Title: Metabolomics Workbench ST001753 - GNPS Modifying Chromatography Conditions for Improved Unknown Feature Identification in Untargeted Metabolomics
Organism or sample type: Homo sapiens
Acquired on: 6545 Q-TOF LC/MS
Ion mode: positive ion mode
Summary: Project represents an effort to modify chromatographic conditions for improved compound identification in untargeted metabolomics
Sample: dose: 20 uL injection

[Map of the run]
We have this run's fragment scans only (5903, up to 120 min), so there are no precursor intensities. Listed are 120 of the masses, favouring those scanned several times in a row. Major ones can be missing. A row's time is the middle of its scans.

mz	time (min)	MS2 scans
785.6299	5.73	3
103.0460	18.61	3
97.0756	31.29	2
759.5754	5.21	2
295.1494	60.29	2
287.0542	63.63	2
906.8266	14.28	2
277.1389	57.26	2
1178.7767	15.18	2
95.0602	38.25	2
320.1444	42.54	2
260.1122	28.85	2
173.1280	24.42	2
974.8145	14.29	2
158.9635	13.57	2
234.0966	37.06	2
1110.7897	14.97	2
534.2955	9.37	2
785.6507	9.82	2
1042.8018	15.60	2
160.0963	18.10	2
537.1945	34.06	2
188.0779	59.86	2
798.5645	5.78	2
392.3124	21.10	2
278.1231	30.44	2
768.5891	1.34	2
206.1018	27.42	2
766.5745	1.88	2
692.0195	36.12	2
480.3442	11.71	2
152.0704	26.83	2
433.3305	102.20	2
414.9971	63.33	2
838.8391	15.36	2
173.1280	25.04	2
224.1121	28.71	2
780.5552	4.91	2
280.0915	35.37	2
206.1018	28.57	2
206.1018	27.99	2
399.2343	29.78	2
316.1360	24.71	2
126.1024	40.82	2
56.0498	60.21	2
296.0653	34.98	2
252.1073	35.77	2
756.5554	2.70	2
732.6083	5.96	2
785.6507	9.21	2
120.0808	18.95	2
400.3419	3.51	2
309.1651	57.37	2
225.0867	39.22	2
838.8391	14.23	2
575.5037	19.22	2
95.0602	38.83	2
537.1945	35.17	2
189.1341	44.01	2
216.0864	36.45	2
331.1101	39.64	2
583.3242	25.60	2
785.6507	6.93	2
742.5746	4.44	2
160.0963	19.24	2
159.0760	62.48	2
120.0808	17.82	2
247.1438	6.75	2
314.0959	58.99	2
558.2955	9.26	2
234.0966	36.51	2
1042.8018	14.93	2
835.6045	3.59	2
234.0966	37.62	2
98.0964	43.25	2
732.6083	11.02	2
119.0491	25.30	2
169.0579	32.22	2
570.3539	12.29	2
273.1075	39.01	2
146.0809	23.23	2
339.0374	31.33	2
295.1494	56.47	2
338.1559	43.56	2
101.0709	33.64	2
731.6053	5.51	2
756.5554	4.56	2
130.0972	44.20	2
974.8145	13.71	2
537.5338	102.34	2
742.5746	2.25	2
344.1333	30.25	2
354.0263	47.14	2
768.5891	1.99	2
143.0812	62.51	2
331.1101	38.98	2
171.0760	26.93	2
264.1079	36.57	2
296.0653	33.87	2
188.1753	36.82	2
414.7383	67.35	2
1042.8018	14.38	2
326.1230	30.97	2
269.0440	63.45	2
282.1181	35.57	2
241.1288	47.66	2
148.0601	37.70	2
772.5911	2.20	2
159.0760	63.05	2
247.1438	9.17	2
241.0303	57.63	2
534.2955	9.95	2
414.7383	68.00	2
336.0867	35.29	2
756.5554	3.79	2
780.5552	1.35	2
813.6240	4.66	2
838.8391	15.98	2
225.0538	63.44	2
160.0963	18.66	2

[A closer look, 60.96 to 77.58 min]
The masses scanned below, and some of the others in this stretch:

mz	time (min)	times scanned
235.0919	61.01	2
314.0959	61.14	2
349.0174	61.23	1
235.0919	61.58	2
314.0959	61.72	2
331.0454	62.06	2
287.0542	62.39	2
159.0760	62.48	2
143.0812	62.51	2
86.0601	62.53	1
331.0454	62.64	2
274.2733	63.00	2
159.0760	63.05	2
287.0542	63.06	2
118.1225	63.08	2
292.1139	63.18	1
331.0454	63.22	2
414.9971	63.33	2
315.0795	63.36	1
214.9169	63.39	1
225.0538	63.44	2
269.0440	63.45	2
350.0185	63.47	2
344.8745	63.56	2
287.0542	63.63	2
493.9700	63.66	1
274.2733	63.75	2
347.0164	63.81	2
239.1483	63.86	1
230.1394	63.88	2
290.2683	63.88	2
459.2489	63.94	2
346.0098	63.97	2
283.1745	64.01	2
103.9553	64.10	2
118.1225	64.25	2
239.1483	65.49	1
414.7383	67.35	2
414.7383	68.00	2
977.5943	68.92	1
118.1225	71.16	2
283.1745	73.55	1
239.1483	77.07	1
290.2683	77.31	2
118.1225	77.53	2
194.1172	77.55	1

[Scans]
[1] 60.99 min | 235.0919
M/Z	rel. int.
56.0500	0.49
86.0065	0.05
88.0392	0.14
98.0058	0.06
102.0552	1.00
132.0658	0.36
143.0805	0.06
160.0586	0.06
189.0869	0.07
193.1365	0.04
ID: Level 3: related to the [M+H]+ ion of EDTA, O=C(O)CN(CCN(CC(=O)O)CC(=O)O)CC(=O)O, with -C2H2O2 (-58.0055 Da). That gives C8H14N2O6 ([M+H]+). The link is tentative.
Peak assignments:
  189.0869 C7H13N2O4+
  132.0658 C5H10NO3+
  102.0552 C4H8NO2+
  88.0392 C3H6NO2+
  56.0500 C3H6N+

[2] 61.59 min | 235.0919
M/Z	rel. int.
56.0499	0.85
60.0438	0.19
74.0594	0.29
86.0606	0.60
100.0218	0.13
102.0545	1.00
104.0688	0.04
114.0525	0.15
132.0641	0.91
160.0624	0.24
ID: Ion C8H15N2O6+, likely [M+H]+ of C8H14N2O6; structure open. Class: Carboxylic acids and derivatives.
Peak assignments:
  102.0545 C4H8NO2+
  86.0606 C4H8NO+
  74.0594 C3H8NO+
  60.0438 C2H6NO+
  56.0499 C3H6N+
Candidates for C8H14N2O6 [M+H]+, with the chance of each:
  0.51 Ethylenediaminetriacetic acid, O=C(O)CNCCN(CC(=O)O)CC(=O)O
  0.49 none of these

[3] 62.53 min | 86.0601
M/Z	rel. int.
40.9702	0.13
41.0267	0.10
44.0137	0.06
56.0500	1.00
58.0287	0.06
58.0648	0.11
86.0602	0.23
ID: Ion C4H8NO+, likely [M+H]+ of C4H7NO; structure open.
Peak assignments:
  86.0602 C4H8NO+ precursor
  58.0648 C3H8N+
  58.0287 C2H4NO+
  56.0500 C3H6N+
  44.0137 CH2NO+

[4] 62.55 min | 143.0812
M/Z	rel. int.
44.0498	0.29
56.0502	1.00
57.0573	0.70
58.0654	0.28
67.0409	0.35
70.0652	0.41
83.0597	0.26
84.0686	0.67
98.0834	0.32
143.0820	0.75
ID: Ion C6H11N2O2+, likely [M+H]+ of C6H10N2O2; structure open.
Peak assignments:
  143.0820 C6H11N2O2+ precursor
  83.0597 C4H7N2+
  70.0652 C4H8N+
  58.0654 C3H8N+
  56.0502 C3H6N+
  44.0498 C2H6N+
Candidates for C6H11N2O2 [M]+, with the chance of each:
  0.11 C[N+]1=CN(CC(=O)O)CC1 (in silico)
  0.10 1,3-dimethyl-4,5-dihydroimidazol-1-ium-2-carboxylic acid, CN1CC[N+](C)=C1C(=O)O
  0.79 none of these

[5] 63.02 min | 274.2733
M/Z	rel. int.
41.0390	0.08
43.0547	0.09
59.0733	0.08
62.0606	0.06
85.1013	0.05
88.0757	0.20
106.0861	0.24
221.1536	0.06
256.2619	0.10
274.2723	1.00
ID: Ion formula C16H36NO2+; adduct and structure open. Class: Fatty Acyls.
Peak assignments:
  274.2723 C16H36NO2+ precursor
  256.2619 C16H34NO+
  106.0861 C4H12NO2+
  88.0757 C4H10NO+
  85.1013 C6H13+
  62.0606 C2H8NO+
  43.0547 C3H7+
  41.0390 C3H5+

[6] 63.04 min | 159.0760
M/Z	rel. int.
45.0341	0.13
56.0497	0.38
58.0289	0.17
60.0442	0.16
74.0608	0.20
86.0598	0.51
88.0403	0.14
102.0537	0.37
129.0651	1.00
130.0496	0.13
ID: Ion C6H11N2O3+, likely [M+H]+ of C6H10N2O3; structure open.
Peak assignments:
  130.0496 C5H8NO3+
  129.0651 C5H9N2O2+
  88.0403 C3H6NO2+
  86.0598 C4H8NO+
  74.0608 C3H8NO+
  60.0442 C2H6NO+
  58.0289 C2H4NO+
  56.0497 C3H6N+
  45.0341 C2H5O+

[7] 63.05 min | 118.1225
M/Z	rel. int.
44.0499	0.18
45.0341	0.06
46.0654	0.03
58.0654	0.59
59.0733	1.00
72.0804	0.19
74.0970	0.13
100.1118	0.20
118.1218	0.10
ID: Likely N,N-Diethylethanolamine, CCN(CC)CCO (C6H15NO, [M+H]+).
Peak assignments:
  118.1218 C6H16NO+ precursor
  100.1118 C6H14N+
  74.0970 C4H12N+
  72.0804 C4H10N+
  58.0654 C3H8N+
  45.0341 C2H5O+
  44.0499 C2H6N+
Candidates for C6H15NO [M+H]+, with the chance of each:
  0.80 N,N-Diethylethanolamine, CCN(CC)CCO
  0.20 none of these

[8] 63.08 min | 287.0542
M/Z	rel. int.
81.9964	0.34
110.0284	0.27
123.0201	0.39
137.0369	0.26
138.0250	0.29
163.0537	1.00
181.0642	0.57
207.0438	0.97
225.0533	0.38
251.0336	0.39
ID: Ion formula C15H11O6+; adduct and structure open. A better scan would help confirm this. Some main peaks are unassigned, so the spectrum may be mixed.

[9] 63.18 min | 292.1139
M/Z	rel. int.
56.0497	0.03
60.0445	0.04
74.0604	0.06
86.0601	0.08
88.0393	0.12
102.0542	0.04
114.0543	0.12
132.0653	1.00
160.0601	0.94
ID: Tentatively NC(=O)CN(CCN(CC(=O)O)CC(=O)O)CC(=O)O (C10H17N3O7, [M+H]+). Class: Carboxylic acids and derivatives.
Peak assignments:
  160.0601 C6H10NO4+
  132.0653 C5H10NO3+
  114.0543 C5H8NO2+
  88.0393 C3H6NO2+
  86.0601 C4H8NO+
  74.0604 C3H8NO+
  60.0445 C2H6NO+
Candidates for C10H17N3O7 [M+H]+, with the chance of each:
  0.69 NC(=O)CN(CCN(CC(=O)O)CC(=O)O)CC(=O)O
  0.31 none of these

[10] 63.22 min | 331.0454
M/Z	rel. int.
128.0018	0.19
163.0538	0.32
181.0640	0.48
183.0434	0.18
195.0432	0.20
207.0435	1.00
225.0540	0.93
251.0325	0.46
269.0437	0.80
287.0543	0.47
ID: Likely calcium adduct ion: CaC10H15N2O8+.

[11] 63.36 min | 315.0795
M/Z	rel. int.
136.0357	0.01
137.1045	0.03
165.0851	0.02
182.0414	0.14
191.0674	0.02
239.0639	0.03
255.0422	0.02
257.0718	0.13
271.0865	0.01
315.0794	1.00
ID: Tentatively EDTA, O=C(O)CN(CCN(CC(=O)O)CC(=O)O)CC(=O)O or a related isomer (C10H16N2O8, [M+Na]+).
Peak assignments:
  315.0794 C10H16N2NaO8+ precursor
  239.0639 C8H12N2NaO5+
  182.0414 C6H9NNaO4+
  137.1045 C6H14N2Na+
  136.0357 C5H7NNaO2+
Candidates for C10H16N2O8 [M+Na]+, with the chance of each:
  0.47 EDTA, O=C(O)CN(CCN(CC(=O)O)CC(=O)O)CC(=O)O
  0.53 none of these

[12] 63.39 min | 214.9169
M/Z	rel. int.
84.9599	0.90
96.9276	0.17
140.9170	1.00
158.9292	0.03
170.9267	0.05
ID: Likely inorganic or metal-containing ion.

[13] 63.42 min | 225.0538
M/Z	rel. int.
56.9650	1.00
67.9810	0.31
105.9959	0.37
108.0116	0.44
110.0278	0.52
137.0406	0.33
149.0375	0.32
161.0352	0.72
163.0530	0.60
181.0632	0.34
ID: Likely calcium adduct ion: CaC8H13N2O3+. A better scan would help confirm this.

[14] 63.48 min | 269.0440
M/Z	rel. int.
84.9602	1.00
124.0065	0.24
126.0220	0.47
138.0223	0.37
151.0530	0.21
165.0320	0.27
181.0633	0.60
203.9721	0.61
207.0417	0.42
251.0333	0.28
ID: Likely calcium adduct ion: CaC9H13N2O5+.

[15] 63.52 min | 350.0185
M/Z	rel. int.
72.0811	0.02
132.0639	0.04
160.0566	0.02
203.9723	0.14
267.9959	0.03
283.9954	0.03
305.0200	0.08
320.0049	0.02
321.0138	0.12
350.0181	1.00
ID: Low-mass fragments fit 72.0811 C4H10N+.

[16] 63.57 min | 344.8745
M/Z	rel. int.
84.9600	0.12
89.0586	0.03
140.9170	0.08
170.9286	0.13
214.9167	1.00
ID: Likely inorganic or metal-containing ion.

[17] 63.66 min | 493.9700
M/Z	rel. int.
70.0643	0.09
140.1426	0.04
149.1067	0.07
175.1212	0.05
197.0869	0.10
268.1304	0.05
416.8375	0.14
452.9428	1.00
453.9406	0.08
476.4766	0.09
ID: Low-mass fragments fit 149.1067 C9H13N2+, 70.0643 C4H8N+.

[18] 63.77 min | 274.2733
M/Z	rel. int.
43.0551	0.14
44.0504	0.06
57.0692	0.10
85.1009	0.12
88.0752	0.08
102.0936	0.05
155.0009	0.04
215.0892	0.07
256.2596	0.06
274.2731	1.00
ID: Ion C16H36NO2+, likely [M+H]+ of C16H35NO2; structure open.
Peak assignments:
  274.2731 C16H36NO2+ precursor
  88.0752 C4H10NO+
  85.1009 C6H13+
  57.0692 C4H9+
  44.0504 C2H6N+
  43.0551 C3H7+
Candidates, with the chance of each:
  0.19 Lauryldiethanolamine, CCCCCCCCCCCCN(CCO)CCO as [M+H]+
  0.08 Palmitic acid, CCCCCCCCCCCCCCCC(=O)O as [M+NH4]+
  0.73 none of these

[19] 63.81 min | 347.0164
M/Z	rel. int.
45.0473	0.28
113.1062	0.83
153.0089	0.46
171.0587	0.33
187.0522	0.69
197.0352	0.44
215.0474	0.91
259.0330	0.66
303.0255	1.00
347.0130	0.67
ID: Mass differences fit CO2 to 303.0255. Low-mass fragments fit 113.1062 C6H13N2+.

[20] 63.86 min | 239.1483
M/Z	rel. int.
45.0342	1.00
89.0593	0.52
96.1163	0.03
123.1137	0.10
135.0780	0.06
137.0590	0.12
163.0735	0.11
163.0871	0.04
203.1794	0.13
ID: Ion C10H23O6+, likely [M+H]+ of C10H22O6; structure open. A better scan would help confirm this.
Peak assignments:
  137.0590 C8H9O2+
  89.0593 C4H9O2+
  45.0342 C2H5O+
Candidates for C10H22O6 [M+H]+, with the chance of each:
  0.46 pentaethylene glycol, OCCOCCOCCOCCOCCO
  0.54 none of these

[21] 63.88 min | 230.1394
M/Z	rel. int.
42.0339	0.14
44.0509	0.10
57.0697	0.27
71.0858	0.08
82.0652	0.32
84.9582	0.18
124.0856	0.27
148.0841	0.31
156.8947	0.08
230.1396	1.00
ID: Ion formula C12H16N5+; adduct and structure open. A better scan would help confirm this.

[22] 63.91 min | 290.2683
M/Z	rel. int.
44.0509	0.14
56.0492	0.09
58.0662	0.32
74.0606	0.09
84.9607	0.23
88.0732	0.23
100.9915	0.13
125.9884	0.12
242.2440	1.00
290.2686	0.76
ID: Ion formula C16H36NO3+; adduct and structure open. A better scan would help confirm this. Some main peaks are unassigned, so the spectrum may be mixed.

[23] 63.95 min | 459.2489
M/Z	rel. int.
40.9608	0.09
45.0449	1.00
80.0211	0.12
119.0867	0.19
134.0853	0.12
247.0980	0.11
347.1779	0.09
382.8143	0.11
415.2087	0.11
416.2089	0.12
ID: Low-mass fragments fit 119.0867 C9H11+. Candidate ion formulas, none certain: C25H35N2O6+, score 0.14.

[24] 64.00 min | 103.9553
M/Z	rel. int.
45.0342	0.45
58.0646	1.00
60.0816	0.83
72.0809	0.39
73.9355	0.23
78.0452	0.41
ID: Unknown.

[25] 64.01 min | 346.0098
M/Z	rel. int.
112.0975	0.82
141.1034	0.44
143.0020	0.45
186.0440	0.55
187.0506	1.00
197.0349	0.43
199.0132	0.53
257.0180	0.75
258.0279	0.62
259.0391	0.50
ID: Low-mass fragments fit 141.1034 C7H13N2O+.

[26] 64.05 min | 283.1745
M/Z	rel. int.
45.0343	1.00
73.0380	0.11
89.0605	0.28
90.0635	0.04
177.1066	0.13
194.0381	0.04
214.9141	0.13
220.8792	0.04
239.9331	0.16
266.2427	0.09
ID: Likely Hexaethylene glycol, OCCOCCOCCOCCOCCOCCO (C12H26O7, [M+H]+). Class: Organooxygen compounds. A better scan would help confirm this.
Peak assignments:
  89.0605 C4H9O2+
  45.0343 C2H5O+
Candidates for C12H26O7 [M+H]+, with the chance of each:
  0.89 Hexaethylene glycol, OCCOCCOCCOCCOCCOCCO
  0.11 none of these

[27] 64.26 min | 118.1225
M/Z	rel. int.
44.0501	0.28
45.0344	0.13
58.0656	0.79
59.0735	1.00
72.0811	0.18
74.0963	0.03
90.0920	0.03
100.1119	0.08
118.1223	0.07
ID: Likely N,N-Diethylethanolamine, CCN(CC)CCO (C6H15NO, [M+H]+). Class: Organonitrogen compounds.
Peak assignments:
  118.1223 C6H16NO+ precursor
  100.1119 C6H14N+
  72.0811 C4H10N+
  58.0656 C3H8N+
  45.0344 C2H5O+
  44.0501 C2H6N+
Candidates for C6H15NO [M+H]+, with the chance of each:
  0.80 N,N-Diethylethanolamine, CCN(CC)CCO
  0.20 none of these

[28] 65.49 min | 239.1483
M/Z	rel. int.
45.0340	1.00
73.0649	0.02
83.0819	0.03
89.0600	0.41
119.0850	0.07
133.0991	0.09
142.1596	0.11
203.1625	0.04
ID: Ion C10H23O6+, likely [M+H]+ of C10H22O6; structure open. Class: Organooxygen compounds.
Peak assignments:
  119.0850 C9H11+
  89.0600 C4H9O2+
  45.0340 C2H5O+

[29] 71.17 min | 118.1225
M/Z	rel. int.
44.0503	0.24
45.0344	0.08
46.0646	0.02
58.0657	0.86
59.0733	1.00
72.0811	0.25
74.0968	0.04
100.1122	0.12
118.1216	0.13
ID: Ion formula C6H16NO+; adduct and structure open. Class: Organonitrogen compounds.
Peak assignments:
  118.1216 C6H16NO+ precursor
  100.1122 C6H14N+
  72.0811 C4H10N+
  58.0657 C3H8N+
  45.0344 C2H5O+
  44.0503 C2H6N+

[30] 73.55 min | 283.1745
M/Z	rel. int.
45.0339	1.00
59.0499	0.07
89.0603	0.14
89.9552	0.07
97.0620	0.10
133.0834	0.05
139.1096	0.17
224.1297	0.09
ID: Ion C12H27O7+, likely [M+H]+ of C12H26O7; structure open. Class: Organooxygen compounds.
Peak assignments:
  89.0603 C4H9O2+
  59.0499 C3H7O+
  45.0339 C2H5O+

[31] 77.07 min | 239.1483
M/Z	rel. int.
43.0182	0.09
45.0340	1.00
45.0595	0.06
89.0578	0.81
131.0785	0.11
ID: Tentatively pentaethylene glycol, OCCOCCOCCOCCOCCO (C10H22O6, [M+H]+). Class: Organooxygen compounds. A better scan would help confirm this.
Peak assignments:
  45.0340 C2H5O+
  43.0182 C2H3O+
Candidates for C10H22O6 [M+H]+, with the chance of each:
  0.61 pentaethylene glycol, OCCOCCOCCOCCOCCO
  0.39 none of these

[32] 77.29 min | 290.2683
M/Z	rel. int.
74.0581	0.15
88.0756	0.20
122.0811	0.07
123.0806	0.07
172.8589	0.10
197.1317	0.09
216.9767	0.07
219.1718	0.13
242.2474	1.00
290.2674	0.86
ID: Tentatively N,N-bis(2-hydroxyethyl)dodecan-1-amine oxide, CCCCCCCCCCCC[N+]([O-])(CCO)CCO or a related isomer (C16H35NO3, [M+H]+). Class: Organonitrogen compounds. A better scan would help confirm this.
Peak assignments:
  290.2674 C16H36NO3+ precursor
  242.2474 C15H32NO+
  123.0806 C8H11O+
  122.0811 C4H12NO3+
  88.0756 C4H10NO+

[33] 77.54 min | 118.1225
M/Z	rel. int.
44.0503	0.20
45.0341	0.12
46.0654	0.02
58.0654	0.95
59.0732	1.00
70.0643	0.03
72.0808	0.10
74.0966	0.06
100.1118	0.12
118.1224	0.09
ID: Likely N,N-Diethylethanolamine, CCN(CC)CCO (C6H15NO, [M+H]+). Class: Organonitrogen compounds.
Peak assignments:
  118.1224 C6H16NO+ precursor
  100.1118 C6H14N+
  74.0966 C4H12N+
  72.0808 C4H10N+
  58.0654 C3H8N+
  45.0341 C2H5O+
  44.0503 C2H6N+
Candidates for C6H15NO [M+H]+, with the chance of each:
  0.80 N,N-Diethylethanolamine, CCN(CC)CCO
  0.20 none of these

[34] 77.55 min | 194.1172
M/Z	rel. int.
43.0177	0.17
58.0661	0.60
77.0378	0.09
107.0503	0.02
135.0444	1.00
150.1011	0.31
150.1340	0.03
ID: Tentatively (4-carboxyphenyl)methyl-trimethylazanium, C[N+](C)(C)Cc1ccc(C(=O)O)cc1 (C11H16NO2, [M]+).
Peak assignments:
  135.0444 C8H7O2+
  77.0378 C6H5+
  58.0661 C3H8N+
  43.0177 C2H3O+
Candidates for C11H16NO2 [M]+, with the chance of each:
  0.55 (4-carboxyphenyl)methyl-trimethylazanium, C[N+](C)(C)Cc1ccc(C(=O)O)cc1
  0.06 (3-carboxyphenyl)methyl-trimethylazanium, C[N+](C)(C)Cc1cccc(C(=O)O)c1
  0.39 none of these

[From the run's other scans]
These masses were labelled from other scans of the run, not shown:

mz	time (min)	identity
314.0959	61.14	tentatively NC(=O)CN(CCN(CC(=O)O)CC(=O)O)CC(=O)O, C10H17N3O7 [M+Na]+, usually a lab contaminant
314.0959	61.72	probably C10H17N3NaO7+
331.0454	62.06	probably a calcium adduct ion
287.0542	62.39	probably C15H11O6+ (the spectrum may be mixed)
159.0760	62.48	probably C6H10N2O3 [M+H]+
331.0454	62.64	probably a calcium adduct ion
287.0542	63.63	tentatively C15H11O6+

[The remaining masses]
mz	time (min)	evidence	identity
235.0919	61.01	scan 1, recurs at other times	probably C8H14N2O6 [M+H]+ (perhaps background, or a peak's tail)
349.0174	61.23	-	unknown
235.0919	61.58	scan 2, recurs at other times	probably C8H14N2O6 [M+H]+ (perhaps background, or a peak's tail)
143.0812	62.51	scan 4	probably C6H10N2O2 [M+H]+
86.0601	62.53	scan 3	probably C4H7NO [M+H]+
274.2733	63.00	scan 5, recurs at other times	C16H36NO2+ (perhaps background, or a peak's tail)
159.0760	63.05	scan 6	probably C6H10N2O3 [M+H]+
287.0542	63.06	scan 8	probably C15H11O6+ (the spectrum may be mixed)
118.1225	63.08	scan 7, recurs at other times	likely N,N-Diethylethanolamine, C6H15NO [M+H]+, usually a lab contaminant (perhaps background, or a peak's tail)
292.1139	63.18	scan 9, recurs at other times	tentatively NC(=O)CN(CCN(CC(=O)O)CC(=O)O)CC(=O)O, C10H17N3O7 [M+H]+, usually a lab contaminant (perhaps background, or a peak's tail)
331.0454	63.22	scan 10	probably a calcium adduct ion
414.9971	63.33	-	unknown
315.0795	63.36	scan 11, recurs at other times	tentatively EDTA or an isomer, C10H16N2O8 [M+Na]+, usually a lab contaminant (perhaps background, or a peak's tail)
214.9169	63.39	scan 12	probably an inorganic or metal-containing ion
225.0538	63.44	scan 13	probably a calcium adduct ion
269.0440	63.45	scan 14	probably a calcium adduct ion
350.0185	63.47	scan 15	unknown
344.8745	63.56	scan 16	probably an inorganic or metal-containing ion
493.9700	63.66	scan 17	unknown
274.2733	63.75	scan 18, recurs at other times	probably C16H35NO2 [M+H]+ (perhaps background, or a peak's tail)
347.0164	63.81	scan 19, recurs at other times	unknown (perhaps background, or a peak's tail)
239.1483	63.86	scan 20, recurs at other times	probably C10H22O6 [M+H]+ (perhaps background, or a peak's tail)
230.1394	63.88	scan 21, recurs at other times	probably C12H16N5+ (perhaps background, or a peak's tail)
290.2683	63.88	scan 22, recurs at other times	probably C16H36NO3+ (the spectrum may be mixed) (perhaps background, or a peak's tail)
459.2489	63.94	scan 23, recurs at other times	unknown (perhaps background, or a peak's tail)
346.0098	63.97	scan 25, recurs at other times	unknown (perhaps background, or a peak's tail)
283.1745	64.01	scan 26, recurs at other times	likely Hexaethylene glycol, C12H26O7 [M+H]+, usually a lab contaminant (perhaps background, or a peak's tail)
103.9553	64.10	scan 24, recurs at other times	unknown (perhaps background, or a peak's tail)
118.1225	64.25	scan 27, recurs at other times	likely N,N-Diethylethanolamine, C6H15NO [M+H]+, usually a lab contaminant (perhaps background, or a peak's tail)
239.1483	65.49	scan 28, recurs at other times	probably C10H22O6 [M+H]+ (perhaps background, or a peak's tail)
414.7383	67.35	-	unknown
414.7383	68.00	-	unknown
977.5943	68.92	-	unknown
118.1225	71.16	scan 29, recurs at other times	C6H16NO+ (perhaps background, or a peak's tail)
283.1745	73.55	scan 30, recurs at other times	probably C12H26O7 [M+H]+ (perhaps background, or a peak's tail)
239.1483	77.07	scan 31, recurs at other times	tentatively pentaethylene glycol, C10H22O6 [M+H]+, usually a lab contaminant (perhaps background, or a peak's tail)
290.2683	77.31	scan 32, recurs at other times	tentatively N,N-bis(2-hydroxyethyl)dodecan-1-amine oxide or an isomer, C16H35NO3 [M+H]+, usually a lab contaminant (perhaps background, or a peak's tail)
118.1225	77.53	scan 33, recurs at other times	likely N,N-Diethylethanolamine, C6H15NO [M+H]+, usually a lab contaminant (perhaps background, or a peak's tail)
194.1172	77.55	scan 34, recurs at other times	tentatively (4-carboxyphenyl)methyl-trimethylazanium, C11H16NO2 [M]+, usually a lab contaminant (perhaps background, or a peak's tail)